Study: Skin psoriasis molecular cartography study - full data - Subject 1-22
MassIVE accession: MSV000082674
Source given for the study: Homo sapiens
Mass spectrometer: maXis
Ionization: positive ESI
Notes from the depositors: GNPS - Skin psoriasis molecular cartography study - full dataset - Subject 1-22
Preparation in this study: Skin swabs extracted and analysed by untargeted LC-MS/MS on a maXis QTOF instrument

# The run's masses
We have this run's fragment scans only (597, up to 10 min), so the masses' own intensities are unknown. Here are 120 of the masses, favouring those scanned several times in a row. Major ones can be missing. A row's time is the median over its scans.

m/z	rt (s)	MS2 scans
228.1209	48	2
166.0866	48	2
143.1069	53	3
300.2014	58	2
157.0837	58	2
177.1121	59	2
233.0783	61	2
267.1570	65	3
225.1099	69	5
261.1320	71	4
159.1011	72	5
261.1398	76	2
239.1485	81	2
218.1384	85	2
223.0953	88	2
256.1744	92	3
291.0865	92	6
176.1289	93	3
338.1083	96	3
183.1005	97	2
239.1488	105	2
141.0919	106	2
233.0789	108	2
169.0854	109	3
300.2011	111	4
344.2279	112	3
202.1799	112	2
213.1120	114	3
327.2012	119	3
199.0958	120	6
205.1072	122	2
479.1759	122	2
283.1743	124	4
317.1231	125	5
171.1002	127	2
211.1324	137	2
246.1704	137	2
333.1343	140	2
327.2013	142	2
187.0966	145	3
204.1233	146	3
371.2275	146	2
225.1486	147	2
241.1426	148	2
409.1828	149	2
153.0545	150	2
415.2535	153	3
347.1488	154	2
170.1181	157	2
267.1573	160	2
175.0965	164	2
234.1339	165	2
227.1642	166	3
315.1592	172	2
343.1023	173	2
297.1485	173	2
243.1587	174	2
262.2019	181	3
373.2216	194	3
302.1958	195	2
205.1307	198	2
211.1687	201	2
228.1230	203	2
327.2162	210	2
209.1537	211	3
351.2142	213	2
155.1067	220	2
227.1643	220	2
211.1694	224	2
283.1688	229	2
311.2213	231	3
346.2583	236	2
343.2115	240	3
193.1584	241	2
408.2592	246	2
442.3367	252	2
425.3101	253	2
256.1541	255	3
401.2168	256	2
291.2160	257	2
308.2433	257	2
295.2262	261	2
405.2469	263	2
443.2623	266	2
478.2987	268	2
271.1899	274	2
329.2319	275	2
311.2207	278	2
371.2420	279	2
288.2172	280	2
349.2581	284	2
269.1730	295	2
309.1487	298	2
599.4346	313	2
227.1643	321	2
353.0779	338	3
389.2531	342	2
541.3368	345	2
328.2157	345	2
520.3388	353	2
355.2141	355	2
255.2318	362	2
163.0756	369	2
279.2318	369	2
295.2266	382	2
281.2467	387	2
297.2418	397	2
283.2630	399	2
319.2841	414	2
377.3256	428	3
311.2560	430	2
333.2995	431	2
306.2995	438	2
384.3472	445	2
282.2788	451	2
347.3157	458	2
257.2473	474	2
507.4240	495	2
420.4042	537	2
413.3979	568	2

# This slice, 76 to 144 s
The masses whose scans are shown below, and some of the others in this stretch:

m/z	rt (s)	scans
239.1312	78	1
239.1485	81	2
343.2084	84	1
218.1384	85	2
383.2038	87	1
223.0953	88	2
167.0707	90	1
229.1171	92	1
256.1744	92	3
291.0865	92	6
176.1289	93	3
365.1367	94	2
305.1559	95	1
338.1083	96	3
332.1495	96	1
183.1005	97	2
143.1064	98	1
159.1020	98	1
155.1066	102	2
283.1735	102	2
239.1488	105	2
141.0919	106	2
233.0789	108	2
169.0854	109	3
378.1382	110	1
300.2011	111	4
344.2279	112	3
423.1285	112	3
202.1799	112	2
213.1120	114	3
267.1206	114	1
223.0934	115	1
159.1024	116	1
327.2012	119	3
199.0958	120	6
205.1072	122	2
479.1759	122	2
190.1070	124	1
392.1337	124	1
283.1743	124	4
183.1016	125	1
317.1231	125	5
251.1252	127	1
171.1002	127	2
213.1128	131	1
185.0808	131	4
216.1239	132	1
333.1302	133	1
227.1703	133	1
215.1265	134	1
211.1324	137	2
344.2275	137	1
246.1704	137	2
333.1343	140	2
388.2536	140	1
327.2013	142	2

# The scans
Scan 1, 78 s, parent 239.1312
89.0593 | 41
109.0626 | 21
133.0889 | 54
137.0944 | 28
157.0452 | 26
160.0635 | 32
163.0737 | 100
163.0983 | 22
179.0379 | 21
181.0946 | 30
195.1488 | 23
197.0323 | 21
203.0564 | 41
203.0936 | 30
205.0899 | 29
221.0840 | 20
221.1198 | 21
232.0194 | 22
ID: Neutral losses: H2O to 221.1198. By mass alone: 89.0593 C4H9O2+. Possible markers: 89.0593 (polyethylene glycol unit).

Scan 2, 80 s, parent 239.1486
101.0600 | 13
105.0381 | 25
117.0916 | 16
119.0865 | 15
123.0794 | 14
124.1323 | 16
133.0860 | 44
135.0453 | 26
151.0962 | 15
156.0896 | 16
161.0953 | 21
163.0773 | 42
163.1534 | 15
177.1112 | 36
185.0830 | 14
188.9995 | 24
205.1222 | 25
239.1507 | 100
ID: Best ion formula, uncertain: C10H23O6+. This spectrum alone may not be enough to confirm it.

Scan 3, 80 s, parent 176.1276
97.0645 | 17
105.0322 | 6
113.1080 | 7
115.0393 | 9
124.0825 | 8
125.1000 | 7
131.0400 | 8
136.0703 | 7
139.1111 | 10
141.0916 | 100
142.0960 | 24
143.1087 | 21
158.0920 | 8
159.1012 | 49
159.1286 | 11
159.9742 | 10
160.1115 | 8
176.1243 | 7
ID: Neutral losses: NH3 to 159.1012, H2O + NH3 to 141.0916. Composition C8H18NO3+; not identified further. A better scan would help confirm this. Estimated probability 0.95.

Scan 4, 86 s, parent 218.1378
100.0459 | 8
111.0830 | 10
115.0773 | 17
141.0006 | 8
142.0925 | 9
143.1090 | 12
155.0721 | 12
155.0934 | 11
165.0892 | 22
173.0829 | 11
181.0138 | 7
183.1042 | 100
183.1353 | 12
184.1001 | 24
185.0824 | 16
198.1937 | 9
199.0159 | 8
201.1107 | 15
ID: Neutral losses: NH3 to 201.1107. Composition C10H20NO4+; not identified further.

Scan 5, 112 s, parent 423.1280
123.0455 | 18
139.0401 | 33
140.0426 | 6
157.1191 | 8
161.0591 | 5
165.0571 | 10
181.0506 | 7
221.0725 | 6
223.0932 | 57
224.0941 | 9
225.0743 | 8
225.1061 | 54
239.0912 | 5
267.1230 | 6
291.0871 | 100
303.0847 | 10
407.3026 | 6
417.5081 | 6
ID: Neutral losses: C5H8O4 to 291.0871. [M+H]+ of C20H22O10; probably OCC1OC(Oc2cc(O)c3c(c2)OC(c2ccc(O)c(O)c2)C(O)C3)C(O)C1O or a near isomer.

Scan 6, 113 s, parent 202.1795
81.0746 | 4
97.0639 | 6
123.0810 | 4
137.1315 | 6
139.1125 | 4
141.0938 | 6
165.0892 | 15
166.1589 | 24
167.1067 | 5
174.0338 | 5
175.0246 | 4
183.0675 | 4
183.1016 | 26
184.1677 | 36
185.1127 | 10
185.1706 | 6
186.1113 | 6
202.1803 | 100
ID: Neutral losses: 2 H2O to 166.1589. Assigned product ions: 166.1589 C11H20N+, 139.1125 C9H15O+, 137.1315 C10H17+, 97.0639 C6H9O+. Composition C11H24NO2+; not identified further.

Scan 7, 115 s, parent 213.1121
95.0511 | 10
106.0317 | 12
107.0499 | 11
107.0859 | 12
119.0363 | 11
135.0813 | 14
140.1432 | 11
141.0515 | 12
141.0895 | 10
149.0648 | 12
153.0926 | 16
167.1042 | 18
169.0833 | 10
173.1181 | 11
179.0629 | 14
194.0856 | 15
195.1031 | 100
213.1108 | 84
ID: Neutral losses: H2O to 195.1031. Peaks explained: 195.1031 C11H15O3+, 135.0813 C9H11O+, 107.0859 C8H11+, 107.0499 C7H7O+. Ion C11H17O4+, likely [M+H]+ of C11H16O4; structure open. Estimated probability 0.79.

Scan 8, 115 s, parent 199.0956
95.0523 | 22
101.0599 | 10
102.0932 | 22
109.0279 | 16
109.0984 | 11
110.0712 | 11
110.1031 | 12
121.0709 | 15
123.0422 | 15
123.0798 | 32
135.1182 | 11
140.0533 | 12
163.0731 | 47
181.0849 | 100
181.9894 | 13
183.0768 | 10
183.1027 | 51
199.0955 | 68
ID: Neutral losses: H2O to 181.0849. Fragments: 181.0849 C10H13O3+, 123.0798 C8H11O+, 109.0279 C6H5O2+, 101.0599 C5H9O2+. Ion C10H15O4+, likely [M+H]+ of C10H14O4; structure open.

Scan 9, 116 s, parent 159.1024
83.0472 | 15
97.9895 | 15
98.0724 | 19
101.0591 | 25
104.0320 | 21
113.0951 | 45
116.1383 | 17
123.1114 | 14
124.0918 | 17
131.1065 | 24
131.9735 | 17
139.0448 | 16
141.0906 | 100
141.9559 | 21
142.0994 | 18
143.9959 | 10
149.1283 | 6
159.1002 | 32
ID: Peaks explained: 141.0906 C8H13O2+, 131.1065 C7H15O2+, 113.0951 C7H13O+, 101.0591 C5H9O2+. Ion C8H15O3+, likely [M+H]+ of C8H14O3; structure open. Estimated probability 0.82.
Structure candidates for C8H14O3 [M+H]+, most likely first:
- 5-Oxooctanoic acid, CCCC(=O)CCCC(=O)O 0.13
- not listed 0.87

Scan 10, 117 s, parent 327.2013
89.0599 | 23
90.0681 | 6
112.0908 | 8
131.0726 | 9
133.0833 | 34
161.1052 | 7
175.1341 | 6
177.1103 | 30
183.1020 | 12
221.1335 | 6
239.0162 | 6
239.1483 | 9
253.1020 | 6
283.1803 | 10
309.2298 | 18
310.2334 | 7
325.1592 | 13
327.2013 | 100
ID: Assigned ions: 239.1483 C10H23O6+, 175.1341 C9H19O3+, 89.0599 C4H9O2+. Best ion formula, uncertain: C14H31O8+.

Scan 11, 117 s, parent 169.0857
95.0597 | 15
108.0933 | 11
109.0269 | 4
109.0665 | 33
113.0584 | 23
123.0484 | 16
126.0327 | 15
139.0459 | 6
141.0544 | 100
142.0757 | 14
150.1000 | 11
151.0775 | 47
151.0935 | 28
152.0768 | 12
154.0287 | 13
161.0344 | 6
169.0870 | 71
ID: Neutral losses: C2H4 to 141.0544. Ion C9H13O3+, likely [M+H]+ of C9H12O3; structure open.

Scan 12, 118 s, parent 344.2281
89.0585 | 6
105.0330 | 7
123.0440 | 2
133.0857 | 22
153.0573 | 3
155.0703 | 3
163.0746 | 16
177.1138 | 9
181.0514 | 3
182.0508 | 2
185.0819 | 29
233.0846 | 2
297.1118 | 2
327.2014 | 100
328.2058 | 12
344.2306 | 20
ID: Neutral losses: NH3 to 327.2014. Assigned ions: 327.2014 C14H31O8+, 185.0819 C9H13O4+. Likely heptaethylene glycol, OCCOCCOCCOCCOCCOCCOCCO (C14H30O8, [M+NH4]+). Estimated probability 0.77.
Structure candidates for C14H30O8 [M+NH4]+, most likely first:
- heptaethylene glycol, OCCOCCOCCOCCOCCOCCOCCO 0.77
- not listed 0.23

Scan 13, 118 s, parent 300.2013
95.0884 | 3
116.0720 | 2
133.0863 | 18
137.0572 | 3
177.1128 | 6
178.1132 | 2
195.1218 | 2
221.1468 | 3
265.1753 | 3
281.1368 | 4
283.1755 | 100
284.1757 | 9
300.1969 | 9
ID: Neutral losses: NH3 to 283.1755.

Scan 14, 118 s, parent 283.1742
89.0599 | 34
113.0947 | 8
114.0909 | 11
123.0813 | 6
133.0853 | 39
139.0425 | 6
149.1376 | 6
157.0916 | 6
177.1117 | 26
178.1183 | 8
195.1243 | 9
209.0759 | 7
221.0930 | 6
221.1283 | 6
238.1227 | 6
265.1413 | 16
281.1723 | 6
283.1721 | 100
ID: By mass alone: 123.0813 C8H11O+, 89.0599 C4H9O2+. Possible markers: 89.0599 (polyethylene glycol unit).

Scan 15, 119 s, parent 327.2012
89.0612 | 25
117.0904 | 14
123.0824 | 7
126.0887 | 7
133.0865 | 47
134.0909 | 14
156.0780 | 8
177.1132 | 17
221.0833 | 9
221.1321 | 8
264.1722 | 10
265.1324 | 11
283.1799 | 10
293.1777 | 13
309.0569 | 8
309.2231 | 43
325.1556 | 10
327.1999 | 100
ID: Assigned product ions: 177.1132 C8H17O4+, 133.0865 C6H13O3+, 117.0904 C6H13O2+. Tentatively heptaethylene glycol, OCCOCCOCCOCCOCCOCCOCCO (C14H30O8, [M+H]+).

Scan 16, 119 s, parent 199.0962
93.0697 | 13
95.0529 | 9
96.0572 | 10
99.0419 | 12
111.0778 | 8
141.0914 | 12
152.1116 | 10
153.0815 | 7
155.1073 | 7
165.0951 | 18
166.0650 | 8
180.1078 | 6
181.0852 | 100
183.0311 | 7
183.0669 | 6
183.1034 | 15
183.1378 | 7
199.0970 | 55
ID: Neutral losses: H2O to 181.0852. Ion C10H15O4+, likely [M+H]+ of C10H14O4; structure open. Estimated probability 0.75.
Structure candidates for C10H14O4 [M+H]+, most likely first:
- 3,4,5-Trimethoxybenzyl alcohol, COc1cc(CO)cc(OC)c1OC 0.13
- CC1(C)C=C2C(=O)CCCC2(O)OO1 0.04
- not listed 0.83

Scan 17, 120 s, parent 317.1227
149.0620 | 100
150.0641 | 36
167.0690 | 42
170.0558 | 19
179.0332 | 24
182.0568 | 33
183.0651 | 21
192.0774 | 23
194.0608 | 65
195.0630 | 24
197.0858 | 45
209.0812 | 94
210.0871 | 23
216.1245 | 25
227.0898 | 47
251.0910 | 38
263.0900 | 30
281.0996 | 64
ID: Neutral losses: 3 H2O to 263.0900. Best ion formula, uncertain: C14H21O8+. Possibly formed in the source.

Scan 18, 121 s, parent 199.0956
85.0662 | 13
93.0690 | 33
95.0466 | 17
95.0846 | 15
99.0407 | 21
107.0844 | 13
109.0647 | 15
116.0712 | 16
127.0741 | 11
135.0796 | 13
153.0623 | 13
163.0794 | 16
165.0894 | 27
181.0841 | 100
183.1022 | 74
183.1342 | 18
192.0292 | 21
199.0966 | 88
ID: Neutral losses: CH2O2 + H2O to 135.0796. Best ion formula, uncertain: C10H15O4+.

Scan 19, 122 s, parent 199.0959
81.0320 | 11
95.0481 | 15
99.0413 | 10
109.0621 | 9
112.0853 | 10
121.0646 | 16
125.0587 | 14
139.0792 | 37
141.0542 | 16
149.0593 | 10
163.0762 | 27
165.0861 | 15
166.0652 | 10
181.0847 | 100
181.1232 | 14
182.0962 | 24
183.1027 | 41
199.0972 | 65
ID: Neutral losses: H2O to 181.0847, 2 H2O to 163.0762. Assigned ions: 181.0847 C10H13O3+, 163.0762 C10H11O2+, 141.0542 C7H9O3+, 125.0587 C7H9O2+, 121.0646 C8H9O+, 95.0481 C6H7O+. Ion C10H15O4+, likely [M+H]+ of C10H14O4; structure open. Estimated probability 0.81.

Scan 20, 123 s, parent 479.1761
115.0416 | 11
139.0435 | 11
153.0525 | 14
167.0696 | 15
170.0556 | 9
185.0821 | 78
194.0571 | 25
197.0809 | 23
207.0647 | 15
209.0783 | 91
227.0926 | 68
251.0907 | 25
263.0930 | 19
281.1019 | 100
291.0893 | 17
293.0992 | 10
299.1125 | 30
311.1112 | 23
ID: Neutral losses: C6H12O6 to 299.1125. Assigned product ions: 299.1125 C14H19O7+, 281.1019 C14H17O6+, 227.0926 C11H15O5+, 185.0821 C9H13O4+. [M+H]+ of C20H30O13; probably Kelampayoside A, COc1cc(OC2OC(COC3OCC(O)(CO)C3O)C(O)C(O)C2O)cc(OC)c1OC or a near isomer. Estimated probability 0.85. Likely class: Organooxygen compounds.
Structure candidates for C20H30O13 [M+H]+, most likely first:
- Kelampayoside A, COc1cc(OC2OC(COC3OCC(O)(CO)C3O)C(O)C(O)C2O)cc(OC)c1OC 0.23
- COc1cc(OC2OC(COC3OCC(O)C(O)C3O)C(O)C(O)C2O)cc(OC)c1OC 0.03
- not listed 0.74

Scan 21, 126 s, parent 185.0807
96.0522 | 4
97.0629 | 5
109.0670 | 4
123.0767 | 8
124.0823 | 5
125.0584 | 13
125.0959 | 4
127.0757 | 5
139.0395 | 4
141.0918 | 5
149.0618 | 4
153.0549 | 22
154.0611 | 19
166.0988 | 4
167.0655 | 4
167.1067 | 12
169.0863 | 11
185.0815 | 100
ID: Neutral losses: CH4O to 153.0549, CO2 to 141.0918, C2H6O to 139.0395. Composition C9H13O4+; not identified further. Possibly formed in the source.

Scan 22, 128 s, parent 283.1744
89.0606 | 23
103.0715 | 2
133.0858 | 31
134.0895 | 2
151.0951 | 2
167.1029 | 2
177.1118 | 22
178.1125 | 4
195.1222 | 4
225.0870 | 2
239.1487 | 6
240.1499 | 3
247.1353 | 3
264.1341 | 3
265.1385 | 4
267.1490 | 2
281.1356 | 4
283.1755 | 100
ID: Tentatively Hexaethylene glycol, OCCOCCOCCOCCOCCOCCO (C12H26O7, [M+H]+). A better scan would help confirm this. Estimated probability 0.54.
Structure candidates for C12H26O7 [M+H]+, most likely first:
- Hexaethylene glycol, OCCOCCOCCOCCOCCOCCO 0.54
- not listed 0.46

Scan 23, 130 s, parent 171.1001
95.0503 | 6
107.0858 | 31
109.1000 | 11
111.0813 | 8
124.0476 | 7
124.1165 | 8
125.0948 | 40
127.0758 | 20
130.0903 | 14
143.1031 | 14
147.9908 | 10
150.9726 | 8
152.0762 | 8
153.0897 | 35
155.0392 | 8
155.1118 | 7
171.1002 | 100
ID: Neutral losses: H2O to 153.0897, CH2O2 to 125.0948. By mass alone: 107.0858 C8H11+, 95.0503 C6H7O+.

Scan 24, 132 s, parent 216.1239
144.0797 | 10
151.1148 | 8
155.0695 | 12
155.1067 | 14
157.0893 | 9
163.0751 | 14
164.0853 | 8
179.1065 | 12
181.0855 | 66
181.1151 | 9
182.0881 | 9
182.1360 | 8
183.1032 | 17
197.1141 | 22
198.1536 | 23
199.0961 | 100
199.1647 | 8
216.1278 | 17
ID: Best ion formula, uncertain: C10H18NO4+. Estimated probability 0.83.

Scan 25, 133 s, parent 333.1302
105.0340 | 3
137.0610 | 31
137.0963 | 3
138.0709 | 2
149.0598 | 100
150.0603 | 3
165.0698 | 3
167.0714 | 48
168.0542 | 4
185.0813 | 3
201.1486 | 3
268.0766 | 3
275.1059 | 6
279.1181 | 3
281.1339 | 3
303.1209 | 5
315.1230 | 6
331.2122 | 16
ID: Assigned product ions: 315.1230 C16H20NaO5+, 303.1209 C15H20NaO5+, 167.0714 C9H11O3+, 149.0598 C9H9O2+, 137.0610 C8H9O2+. Best ion formula, uncertain: C16H22NaO6+. Estimated probability 0.70.

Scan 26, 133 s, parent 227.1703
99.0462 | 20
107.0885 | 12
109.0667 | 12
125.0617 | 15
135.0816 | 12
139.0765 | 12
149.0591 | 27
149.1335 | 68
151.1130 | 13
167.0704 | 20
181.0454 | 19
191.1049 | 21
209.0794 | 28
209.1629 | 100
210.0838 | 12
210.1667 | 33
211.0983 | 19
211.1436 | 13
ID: No confident match or formula.

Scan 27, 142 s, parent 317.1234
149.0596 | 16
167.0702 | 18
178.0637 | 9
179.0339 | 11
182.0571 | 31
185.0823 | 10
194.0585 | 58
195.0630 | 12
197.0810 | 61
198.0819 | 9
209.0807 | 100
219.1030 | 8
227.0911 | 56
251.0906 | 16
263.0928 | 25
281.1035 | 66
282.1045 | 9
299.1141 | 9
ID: Neutral losses: 2 H2O to 281.1035, 3 H2O to 263.0928, C5H8O4 to 185.0823. Ion C14H21O8+, likely [M+H]+ of C14H20O8; structure open. Estimated probability 0.87.

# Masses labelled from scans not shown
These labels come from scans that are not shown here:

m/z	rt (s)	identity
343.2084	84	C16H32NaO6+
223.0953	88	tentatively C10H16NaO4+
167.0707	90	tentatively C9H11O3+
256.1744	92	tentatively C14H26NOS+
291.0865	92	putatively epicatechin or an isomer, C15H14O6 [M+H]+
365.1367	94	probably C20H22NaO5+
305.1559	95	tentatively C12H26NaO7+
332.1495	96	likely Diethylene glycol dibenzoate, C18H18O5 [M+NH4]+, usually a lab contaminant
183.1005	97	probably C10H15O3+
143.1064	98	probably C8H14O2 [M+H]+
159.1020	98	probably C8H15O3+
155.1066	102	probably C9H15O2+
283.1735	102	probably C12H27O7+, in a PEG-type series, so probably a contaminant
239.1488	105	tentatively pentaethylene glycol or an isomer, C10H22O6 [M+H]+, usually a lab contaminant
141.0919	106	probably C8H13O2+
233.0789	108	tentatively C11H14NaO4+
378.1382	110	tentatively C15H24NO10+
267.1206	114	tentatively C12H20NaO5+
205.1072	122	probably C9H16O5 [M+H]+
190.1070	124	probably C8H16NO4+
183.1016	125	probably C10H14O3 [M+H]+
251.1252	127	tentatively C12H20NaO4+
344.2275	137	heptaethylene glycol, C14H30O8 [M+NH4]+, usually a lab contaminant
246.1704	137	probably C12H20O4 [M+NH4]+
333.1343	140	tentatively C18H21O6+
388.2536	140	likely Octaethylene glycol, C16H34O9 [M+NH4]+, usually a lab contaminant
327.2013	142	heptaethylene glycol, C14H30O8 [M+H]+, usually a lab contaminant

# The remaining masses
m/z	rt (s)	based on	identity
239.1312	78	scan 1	not assigned
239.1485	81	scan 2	tentatively C10H23O6+
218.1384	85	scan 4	probably C10H20NO4+
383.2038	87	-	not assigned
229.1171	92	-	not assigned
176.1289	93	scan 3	probably C8H18NO3+
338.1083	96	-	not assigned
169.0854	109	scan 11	probably C9H12O3 [M+H]+
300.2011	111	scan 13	not assigned
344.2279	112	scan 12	likely heptaethylene glycol, C14H30O8 [M+NH4]+, usually a lab contaminant
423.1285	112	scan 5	likely OCC1OC(Oc2cc(O)c3c(c2)OC(c2ccc(O)c(O)c2)C(O)C3)C(O)C1O or an isomer, C20H22O10 [M+H]+
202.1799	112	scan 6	probably C11H24NO2+
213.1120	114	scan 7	probably C11H16O4 [M+H]+
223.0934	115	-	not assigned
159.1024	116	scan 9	probably C8H14O3 [M+H]+
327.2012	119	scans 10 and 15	tentatively heptaethylene glycol, C14H30O8 [M+H]+, usually a lab contaminant
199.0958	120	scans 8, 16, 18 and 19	probably C10H14O4 [M+H]+
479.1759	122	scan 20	likely Kelampayoside A or an isomer, C20H30O13 [M+H]+
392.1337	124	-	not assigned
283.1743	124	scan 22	tentatively Hexaethylene glycol, C12H26O7 [M+H]+, usually a lab contaminant
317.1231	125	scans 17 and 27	probably C14H20O8 [M+H]+
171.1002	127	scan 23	not assigned
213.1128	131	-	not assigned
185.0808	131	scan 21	probably C9H13O4+
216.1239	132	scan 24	tentatively C10H18NO4+
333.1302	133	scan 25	tentatively C16H22NaO6+
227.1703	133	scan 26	not assigned
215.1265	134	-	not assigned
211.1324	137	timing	probably [M+H-H2O]+ of the molecule that gives 246.1704 (C12H20O4)

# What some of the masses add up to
- At 137 s, 2 masses probably come from one molecule, C12H20O4: 246.1704 [M+NH4]+ and 211.1324 [M+H-H2O]+.